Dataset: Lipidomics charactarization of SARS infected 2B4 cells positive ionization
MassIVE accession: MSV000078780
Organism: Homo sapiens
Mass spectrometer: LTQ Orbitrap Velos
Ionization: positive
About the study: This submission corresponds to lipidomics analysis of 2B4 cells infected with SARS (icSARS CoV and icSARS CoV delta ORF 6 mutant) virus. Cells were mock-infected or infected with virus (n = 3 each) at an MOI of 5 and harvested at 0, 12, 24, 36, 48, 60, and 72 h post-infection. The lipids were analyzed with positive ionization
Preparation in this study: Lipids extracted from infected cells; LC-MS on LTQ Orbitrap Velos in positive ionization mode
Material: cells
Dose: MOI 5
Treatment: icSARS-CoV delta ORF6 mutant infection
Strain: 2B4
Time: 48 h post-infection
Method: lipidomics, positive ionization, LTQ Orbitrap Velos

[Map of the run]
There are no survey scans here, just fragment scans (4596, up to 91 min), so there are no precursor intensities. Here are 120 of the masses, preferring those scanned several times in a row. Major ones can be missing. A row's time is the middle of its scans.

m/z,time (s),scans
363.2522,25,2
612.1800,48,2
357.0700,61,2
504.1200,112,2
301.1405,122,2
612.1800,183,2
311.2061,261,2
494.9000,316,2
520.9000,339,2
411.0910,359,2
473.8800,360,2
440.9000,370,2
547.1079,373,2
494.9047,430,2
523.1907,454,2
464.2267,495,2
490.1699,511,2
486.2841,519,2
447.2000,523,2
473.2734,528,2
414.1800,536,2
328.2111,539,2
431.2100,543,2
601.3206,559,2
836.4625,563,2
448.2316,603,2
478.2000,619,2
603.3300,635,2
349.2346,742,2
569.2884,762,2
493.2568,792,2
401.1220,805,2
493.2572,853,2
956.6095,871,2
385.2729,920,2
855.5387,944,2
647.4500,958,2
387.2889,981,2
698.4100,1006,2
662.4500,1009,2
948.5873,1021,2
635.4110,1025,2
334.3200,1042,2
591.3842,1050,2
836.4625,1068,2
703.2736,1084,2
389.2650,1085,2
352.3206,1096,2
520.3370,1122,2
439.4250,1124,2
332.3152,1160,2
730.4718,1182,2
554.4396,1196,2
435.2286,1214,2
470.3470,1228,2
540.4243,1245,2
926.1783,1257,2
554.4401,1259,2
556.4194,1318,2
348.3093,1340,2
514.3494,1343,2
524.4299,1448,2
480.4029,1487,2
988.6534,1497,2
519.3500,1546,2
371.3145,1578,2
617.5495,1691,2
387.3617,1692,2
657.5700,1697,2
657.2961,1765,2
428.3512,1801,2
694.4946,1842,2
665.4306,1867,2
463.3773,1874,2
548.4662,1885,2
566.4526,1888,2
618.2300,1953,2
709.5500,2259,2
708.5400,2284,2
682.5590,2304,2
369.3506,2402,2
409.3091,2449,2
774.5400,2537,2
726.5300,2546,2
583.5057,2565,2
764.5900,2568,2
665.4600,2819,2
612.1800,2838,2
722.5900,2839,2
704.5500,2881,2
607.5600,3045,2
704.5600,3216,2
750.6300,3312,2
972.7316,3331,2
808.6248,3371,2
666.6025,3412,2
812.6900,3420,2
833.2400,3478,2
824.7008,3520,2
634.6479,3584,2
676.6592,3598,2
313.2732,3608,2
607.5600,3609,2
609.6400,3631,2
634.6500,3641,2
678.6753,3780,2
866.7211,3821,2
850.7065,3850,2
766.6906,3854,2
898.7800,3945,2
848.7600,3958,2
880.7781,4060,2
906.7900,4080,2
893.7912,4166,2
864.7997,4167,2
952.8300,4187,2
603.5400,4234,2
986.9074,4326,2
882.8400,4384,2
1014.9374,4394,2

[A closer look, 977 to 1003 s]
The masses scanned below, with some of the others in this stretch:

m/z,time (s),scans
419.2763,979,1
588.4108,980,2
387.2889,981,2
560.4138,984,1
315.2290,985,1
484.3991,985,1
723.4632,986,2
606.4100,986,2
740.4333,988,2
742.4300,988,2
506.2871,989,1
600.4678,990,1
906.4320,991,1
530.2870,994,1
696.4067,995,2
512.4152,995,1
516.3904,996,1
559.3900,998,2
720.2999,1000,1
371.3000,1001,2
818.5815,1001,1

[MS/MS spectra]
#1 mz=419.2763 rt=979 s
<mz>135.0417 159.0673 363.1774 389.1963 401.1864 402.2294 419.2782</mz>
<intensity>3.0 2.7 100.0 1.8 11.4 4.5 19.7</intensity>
Composition C23H40NaO5+; not identified further. This ion alone may not settle the call. Some main peaks are unassigned, so the spectrum may be mixed.

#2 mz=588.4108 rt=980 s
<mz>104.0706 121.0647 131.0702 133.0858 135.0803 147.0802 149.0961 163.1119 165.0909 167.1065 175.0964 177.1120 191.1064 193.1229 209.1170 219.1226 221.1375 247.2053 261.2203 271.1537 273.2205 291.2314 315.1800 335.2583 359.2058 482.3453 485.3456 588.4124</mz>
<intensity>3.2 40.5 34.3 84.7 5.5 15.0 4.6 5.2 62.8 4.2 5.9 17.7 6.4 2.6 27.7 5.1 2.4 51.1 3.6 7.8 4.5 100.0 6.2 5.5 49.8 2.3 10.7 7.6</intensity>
C31H58NO9+; most likely C31H54O9 as [M+NH4]+. No structure assigned. (p = 0.78).
Peaks: 121.0647: C8H9O+; 131.0702: C6H11O3+; 135.0803: C9H11O+; 147.0802: C10H11O+; 149.0961: C10H13O+; 163.1119: C11H15O+; 165.0909: C10H13O2+; 167.1065: C10H15O2+; 175.0964: C8H15O4+; 191.1064: C12H15O2+; 209.1170: C12H17O3+; 219.1226: C10H19O5+; 247.2053: C17H27O+; 271.1537: C14H23O5+; 273.2205: C19H29O+; 291.2314: C19H31O2+; 315.1800: C16H27O6+; 335.2583: C21H35O3+; 359.2058: C18H31O7+; 485.3456: C27H49O7+; 588.4124: C31H58NO9+ (precursor)
Possible structures for C31H54O9 [M+NH4]+ (probability): CCCCCCCCCc1ccc(OCCOCCOCCOCCOCCOCCOCCC(=O)OC)cc1 (0.48); CCCCCCCCCc1ccc(OCCOCCOCCOCCOCCOCCOCCCC(=O)O)cc1 (0.15); something else (0.37)

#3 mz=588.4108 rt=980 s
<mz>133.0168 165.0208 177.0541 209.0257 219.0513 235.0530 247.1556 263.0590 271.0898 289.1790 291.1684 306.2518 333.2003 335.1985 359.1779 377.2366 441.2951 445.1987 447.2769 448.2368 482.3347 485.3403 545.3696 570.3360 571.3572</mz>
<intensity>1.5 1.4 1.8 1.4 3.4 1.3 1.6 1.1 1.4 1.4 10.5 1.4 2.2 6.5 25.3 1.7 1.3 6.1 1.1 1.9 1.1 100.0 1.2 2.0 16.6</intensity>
Best ion formula, uncertain: C31H58NO9+. A better scan would help confirm this. Some main peaks are unassigned, so the spectrum may be mixed.

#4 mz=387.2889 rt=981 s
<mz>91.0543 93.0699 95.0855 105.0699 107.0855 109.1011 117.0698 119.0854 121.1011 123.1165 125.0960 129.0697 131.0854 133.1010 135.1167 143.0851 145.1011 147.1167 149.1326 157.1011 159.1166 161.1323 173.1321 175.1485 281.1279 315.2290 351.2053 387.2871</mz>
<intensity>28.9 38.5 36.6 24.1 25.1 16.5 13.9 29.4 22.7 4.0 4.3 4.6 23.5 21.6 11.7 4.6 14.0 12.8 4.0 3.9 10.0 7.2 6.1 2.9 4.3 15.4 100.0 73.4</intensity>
Composition C25H39O3+; not identified further. (p = 0.99).
Peaks: 91.0543: C7H7+; 93.0699: C7H9+; 95.0855: C7H11+; 105.0699: C8H9+; 107.0855: C8H11+; 109.1011: C8H13+; 117.0698: C9H9+; 119.0854: C9H11+; 121.1011: C9H13+; 123.1165: C9H15+; 125.0960: C8H13O+; 129.0697: C10H9+; 131.0854: C10H11+; 133.1010: C10H13+; 135.1167: C10H15+; 143.0851: C11H11+; 145.1011: C11H13+; 147.1167: C11H15+; 149.1326: C11H17+; 159.1166: C12H15+; 161.1323: C12H17+; 173.1321: C13H17+; 387.2871: C25H39O3+ (precursor)

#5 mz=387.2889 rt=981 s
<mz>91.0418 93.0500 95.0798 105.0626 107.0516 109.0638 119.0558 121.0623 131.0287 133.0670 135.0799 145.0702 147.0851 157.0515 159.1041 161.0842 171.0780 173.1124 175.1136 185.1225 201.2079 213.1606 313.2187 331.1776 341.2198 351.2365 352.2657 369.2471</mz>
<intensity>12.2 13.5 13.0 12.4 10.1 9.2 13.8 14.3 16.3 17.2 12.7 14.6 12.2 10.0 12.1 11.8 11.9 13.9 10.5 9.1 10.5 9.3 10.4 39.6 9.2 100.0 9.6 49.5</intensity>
Composition C25H39O3+; not identified further. A better scan would help confirm this. Some main peaks are unassigned, so the spectrum may be mixed.

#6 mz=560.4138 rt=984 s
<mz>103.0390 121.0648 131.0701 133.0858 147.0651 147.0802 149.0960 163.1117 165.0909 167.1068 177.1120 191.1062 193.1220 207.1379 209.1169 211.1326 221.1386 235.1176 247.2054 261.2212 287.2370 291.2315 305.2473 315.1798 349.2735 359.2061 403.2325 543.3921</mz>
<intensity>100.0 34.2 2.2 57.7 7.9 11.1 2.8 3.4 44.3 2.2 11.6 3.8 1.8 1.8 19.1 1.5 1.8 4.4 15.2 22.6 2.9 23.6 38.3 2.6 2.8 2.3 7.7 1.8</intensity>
Best ion formula, uncertain: C30H58NO8+. (p = 0.59).
Peaks: 103.0390: C4H7O3+; 121.0648: C8H9O+; 147.0651: C6H11O4+; 147.0802: C10H11O+; 165.0909: C10H13O2+; 209.1169: C12H17O3+; 235.1176: C10H19O6+; 247.2054: C17H27O+; 261.2212: C18H29O+; 291.2315: C19H31O2+; 305.2473: C20H33O2+; 403.2325: C20H35O8+
Possible structures for C30H54O8 [M+NH4]+ (probability): CCCCCCCCCCc1ccc(OCCOCCOCCOCCOCCOCCOCCO)cc1 (in silico) (0.07); CCCCCCCC(C)(C)c1ccc(OCCOCCOCCOCCOCCOCCOCCO)cc1 (in silico) (0.03); something else (0.90)

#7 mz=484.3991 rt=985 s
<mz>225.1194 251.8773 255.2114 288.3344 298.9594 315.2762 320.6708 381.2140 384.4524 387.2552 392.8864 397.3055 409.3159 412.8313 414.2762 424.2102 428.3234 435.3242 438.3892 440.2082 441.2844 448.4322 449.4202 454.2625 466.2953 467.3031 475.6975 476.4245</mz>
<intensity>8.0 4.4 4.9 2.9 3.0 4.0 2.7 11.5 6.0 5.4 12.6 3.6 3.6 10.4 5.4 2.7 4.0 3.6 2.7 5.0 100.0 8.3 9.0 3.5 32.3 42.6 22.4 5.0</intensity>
Best ion formula, uncertain: C28H54NO5+. A better scan would help confirm this. Some main peaks are unassigned, so the spectrum may be mixed.

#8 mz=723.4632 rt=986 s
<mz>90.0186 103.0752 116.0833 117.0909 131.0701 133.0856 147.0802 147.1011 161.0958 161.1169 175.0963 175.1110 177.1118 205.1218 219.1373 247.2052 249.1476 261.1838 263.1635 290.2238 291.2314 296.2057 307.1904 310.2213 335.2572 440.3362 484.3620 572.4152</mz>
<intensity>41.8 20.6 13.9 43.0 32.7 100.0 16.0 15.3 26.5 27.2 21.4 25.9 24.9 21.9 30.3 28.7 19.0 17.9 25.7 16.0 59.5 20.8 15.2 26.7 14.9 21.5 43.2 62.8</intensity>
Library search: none. Ranked ion formulas (unconfirmed): C35H67N2O13+ 0.10. By mass alone: 131.0701 C6H11O3+, 117.0909 C6H13O2+, 103.0752 C5H11O2+.

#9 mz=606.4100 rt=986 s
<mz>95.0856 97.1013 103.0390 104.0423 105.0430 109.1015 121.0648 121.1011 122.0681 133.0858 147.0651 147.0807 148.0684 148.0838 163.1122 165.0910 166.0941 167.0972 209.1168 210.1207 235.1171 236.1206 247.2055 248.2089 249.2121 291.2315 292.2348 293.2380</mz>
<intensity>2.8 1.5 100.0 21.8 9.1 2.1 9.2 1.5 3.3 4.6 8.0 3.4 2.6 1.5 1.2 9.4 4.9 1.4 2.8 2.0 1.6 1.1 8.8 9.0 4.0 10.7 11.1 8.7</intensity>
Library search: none. No confident formula. By mass alone: 121.0648 C8H9O+, 103.0390 C4H7O3+.

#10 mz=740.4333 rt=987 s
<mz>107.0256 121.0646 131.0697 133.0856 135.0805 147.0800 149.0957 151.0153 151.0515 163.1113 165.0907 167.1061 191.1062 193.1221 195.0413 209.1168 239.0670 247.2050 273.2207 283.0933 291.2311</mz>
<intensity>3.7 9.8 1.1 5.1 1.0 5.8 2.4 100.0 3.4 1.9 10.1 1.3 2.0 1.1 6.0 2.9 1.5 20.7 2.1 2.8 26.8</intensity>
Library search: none. Ranked ion formulas (unconfirmed): C35H67NO13P+ 0.22. By mass alone: 121.0646 C8H9O+.

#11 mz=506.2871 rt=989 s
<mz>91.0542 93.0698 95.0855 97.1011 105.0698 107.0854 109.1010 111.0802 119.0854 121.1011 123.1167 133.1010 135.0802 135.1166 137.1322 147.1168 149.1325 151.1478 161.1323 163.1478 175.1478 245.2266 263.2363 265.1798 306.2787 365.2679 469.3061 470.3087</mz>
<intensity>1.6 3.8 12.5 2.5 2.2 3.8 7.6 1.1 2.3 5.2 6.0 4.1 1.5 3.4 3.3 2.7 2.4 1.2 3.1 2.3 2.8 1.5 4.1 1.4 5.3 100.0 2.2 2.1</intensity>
Composition C24H45NO8P+; not identified further. (p = 0.98). Class: Glycerophospholipids.
Peaks: 95.0855: C7H11+; 109.1010: C8H13+; 121.1011: C9H13+; 123.1167: C9H15+; 133.1010: C10H13+; 263.2363: C18H31O+; 306.2787: C20H36NO+; 365.2679: C22H37O4+

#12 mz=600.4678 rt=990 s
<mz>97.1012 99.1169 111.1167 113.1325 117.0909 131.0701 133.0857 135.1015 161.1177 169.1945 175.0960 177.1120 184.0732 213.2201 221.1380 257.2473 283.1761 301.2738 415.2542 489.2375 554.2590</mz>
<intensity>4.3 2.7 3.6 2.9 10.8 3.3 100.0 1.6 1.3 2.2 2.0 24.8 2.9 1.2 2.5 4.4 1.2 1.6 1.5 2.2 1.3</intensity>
Polidocanol, CCCCCCCCCCCCOCCOCCOCCOCCOCCOCCOCCOCCOCCO or a close isomer (C30H62O10, [M+NH4]+). (p = 0.91). Class: Organooxygen compounds.
Peaks: 97.1012: C7H13+; 117.0909: C6H13O2+; 133.0857: C6H13O3+; 177.1120: C8H17O4+; 257.2473: C16H33O2+

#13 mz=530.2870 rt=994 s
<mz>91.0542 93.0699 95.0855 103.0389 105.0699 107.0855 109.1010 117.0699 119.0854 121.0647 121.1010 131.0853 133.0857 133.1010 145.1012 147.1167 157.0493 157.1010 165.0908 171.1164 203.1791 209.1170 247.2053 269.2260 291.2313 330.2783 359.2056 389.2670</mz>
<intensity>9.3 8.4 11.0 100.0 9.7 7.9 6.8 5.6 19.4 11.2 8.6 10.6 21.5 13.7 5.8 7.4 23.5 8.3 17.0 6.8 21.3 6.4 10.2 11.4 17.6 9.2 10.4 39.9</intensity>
Composition C26H45NO8P+; not identified further. (p = 0.98). Class: Glycerophospholipids.
Peaks: 91.0542: C7H7+; 93.0699: C7H9+; 95.0855: C7H11+; 103.0389: C4H7O3+; 105.0699: C8H9+; 107.0855: C8H11+; 109.1010: C8H13+; 117.0699: C9H9+; 119.0854: C9H11+; 121.0647: C8H9O+; 121.1010: C9H13+; 131.0853: C10H11+; 133.0857: C6H13O3+; 133.1010: C10H13+; 145.1012: C11H13+; 147.1167: C11H15+; 157.0493: C7H9O4+; 157.1010: C12H13+; 165.0908: C10H13O2+; 171.1164: C13H15+; 203.1791: C15H23+; 209.1170: C12H17O3+; 247.2053: C17H27O+; 269.2260: C20H29+; 291.2313: C19H31O2+; 330.2783: C22H36NO+; 389.2670: C24H37O4+

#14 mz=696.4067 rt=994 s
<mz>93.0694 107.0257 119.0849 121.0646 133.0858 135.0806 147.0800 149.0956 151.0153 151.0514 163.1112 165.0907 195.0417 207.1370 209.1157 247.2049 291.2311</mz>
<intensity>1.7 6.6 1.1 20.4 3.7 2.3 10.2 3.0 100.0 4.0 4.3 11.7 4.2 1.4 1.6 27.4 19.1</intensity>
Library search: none. Ranked ion formulas (unconfirmed): C33H63NO12P+ 0.36. By mass alone: 121.0646 C8H9O+.

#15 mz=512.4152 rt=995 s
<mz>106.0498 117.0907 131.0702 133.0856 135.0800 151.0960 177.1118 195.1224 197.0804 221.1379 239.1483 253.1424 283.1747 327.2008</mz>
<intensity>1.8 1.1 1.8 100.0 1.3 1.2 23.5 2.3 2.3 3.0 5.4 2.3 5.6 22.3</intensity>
C26H58NO8+; most likely C26H54O8 as [M+NH4]+. No structure assigned. (p = 0.96). Class: Organooxygen compounds.
Peaks: 133.0856: C6H13O3+; 177.1118: C8H17O4+; 239.1483: C10H23O6+; 283.1747: C12H27O7+; 327.2008: C14H31O8+
Possible structures for C26H54O8 [M+NH4]+ (probability): Dodecylheptaglycol, CCCCCCCCCCCCOCCOCCOCCOCCOCCOCCOCCO (0.34); CCCCCCCCCCC(C)OCCOCCOCCOCCOCCOCCOCCO (in silico) (0.04); CCCCCCCC(CCCC)OCCOCCOCCOCCOCCOCCOCCO (0.04); something else (0.58)

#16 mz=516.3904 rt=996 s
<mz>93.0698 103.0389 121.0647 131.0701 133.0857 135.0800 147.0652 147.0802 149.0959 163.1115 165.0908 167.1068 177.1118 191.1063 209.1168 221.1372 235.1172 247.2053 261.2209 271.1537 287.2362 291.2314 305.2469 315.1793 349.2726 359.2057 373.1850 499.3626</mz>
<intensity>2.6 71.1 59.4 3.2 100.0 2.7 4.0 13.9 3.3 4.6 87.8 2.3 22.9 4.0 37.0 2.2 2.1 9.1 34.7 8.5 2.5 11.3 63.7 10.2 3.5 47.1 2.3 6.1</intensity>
C28H54NO7+; most likely C28H50O7 as [M+NH4]+. No structure assigned. (p = 0.97).
Peaks: 103.0389: C4H7O3+; 121.0647: C8H9O+; 147.0652: C6H11O4+; 147.0802: C10H11O+; 163.1115: C11H15O+; 165.0908: C10H13O2+; 191.1063: C12H15O2+; 209.1168: C12H17O3+; 247.2053: C17H27O+; 261.2209: C18H29O+; 271.1537: C14H23O5+; 315.1793: C16H27O6+; 359.2057: C18H31O7+; 499.3626: C28H51O7+ (loss of NH3)

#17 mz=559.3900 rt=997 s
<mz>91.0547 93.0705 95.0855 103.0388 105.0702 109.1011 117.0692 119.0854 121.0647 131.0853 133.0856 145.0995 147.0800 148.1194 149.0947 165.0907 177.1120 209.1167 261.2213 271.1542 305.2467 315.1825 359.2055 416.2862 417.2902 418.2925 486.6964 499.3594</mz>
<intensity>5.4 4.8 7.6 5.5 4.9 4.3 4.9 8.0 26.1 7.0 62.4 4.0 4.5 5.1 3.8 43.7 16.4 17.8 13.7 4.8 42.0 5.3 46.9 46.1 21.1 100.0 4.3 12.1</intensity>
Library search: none. No confident formula. By mass alone: 131.0853 C10H11+, 121.0647 C8H9O+, 119.0854 C9H11+, 103.0388 C4H7O3+, 95.0855 C7H11+, 91.0547 C7H7+.

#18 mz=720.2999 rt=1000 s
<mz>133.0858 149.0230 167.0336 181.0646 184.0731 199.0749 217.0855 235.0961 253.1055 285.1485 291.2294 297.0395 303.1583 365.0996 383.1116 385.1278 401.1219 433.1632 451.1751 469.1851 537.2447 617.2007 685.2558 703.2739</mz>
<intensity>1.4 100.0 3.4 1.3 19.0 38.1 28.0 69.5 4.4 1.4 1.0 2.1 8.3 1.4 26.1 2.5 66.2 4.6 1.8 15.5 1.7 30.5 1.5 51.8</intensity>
Best ion formula, uncertain: C39H46NO12+. (p = 0.69).
Peaks: 149.0230: C8H5O3+; 199.0749: C13H11O2+; 217.0855: C13H13O3+; 235.0961: C13H15O4+; 253.1055: C13H17O5+; 303.1583: C18H23O4+; 383.1116: C21H19O7+; 401.1219: C21H21O8+; 433.1632: C26H25O6+; 469.1851: C26H29O8+; 617.2007: C34H33O11+; 703.2739: C39H43O12+ (loss of NH3)

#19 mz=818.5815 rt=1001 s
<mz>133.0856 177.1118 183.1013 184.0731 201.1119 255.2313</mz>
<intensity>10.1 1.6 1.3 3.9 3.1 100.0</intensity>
[M+NH4]+ of C40H80O15; probably CCCCCCCCCCCCCC(=O)OCCOCCOCCOCCOCCOCCOCCOCCOCCOCCOCCOCCOCCO or a near isomer. (p = 0.76). Class: Fatty Acyls.
Peaks: 133.0856: C6H13O3+; 255.2313: C16H31O2+

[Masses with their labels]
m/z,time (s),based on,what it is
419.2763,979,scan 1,probably C23H40NaO5+ (the spectrum may be mixed)
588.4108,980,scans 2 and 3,probably C31H54O9 [M+NH4]+
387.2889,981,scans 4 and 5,C25H39O3+
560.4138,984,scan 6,tentatively C30H58NO8+
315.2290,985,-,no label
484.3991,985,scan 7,tentatively C28H54NO5+ (the spectrum may be mixed)
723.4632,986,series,"probably an ethoxylated polymer, one of a series with steps of C2H4O"
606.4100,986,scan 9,no label
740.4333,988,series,"probably an ethoxylated polymer, one of a series with steps of C2H4O"
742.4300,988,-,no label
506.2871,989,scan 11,C24H45NO8P+
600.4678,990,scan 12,"Polidocanol or an isomer, C30H62O10 [M+NH4]+, usually a lab contaminant"
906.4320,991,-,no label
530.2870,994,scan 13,C26H45NO8P+
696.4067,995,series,"probably an ethoxylated polymer, one of a series with steps of C2H4O"
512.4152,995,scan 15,probably C26H54O8 [M+NH4]+
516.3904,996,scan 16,probably C28H50O7 [M+NH4]+
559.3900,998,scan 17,no label
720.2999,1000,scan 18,tentatively C39H46NO12+
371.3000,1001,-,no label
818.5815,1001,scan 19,"likely CCCCCCCCCCCCCC(=O)OCCOCCOCCOCCOCCOCCOCCOCCOCCOCCOCCOCCOCCO or an isomer, C40H80O15 [M+NH4]+, usually a lab contaminant"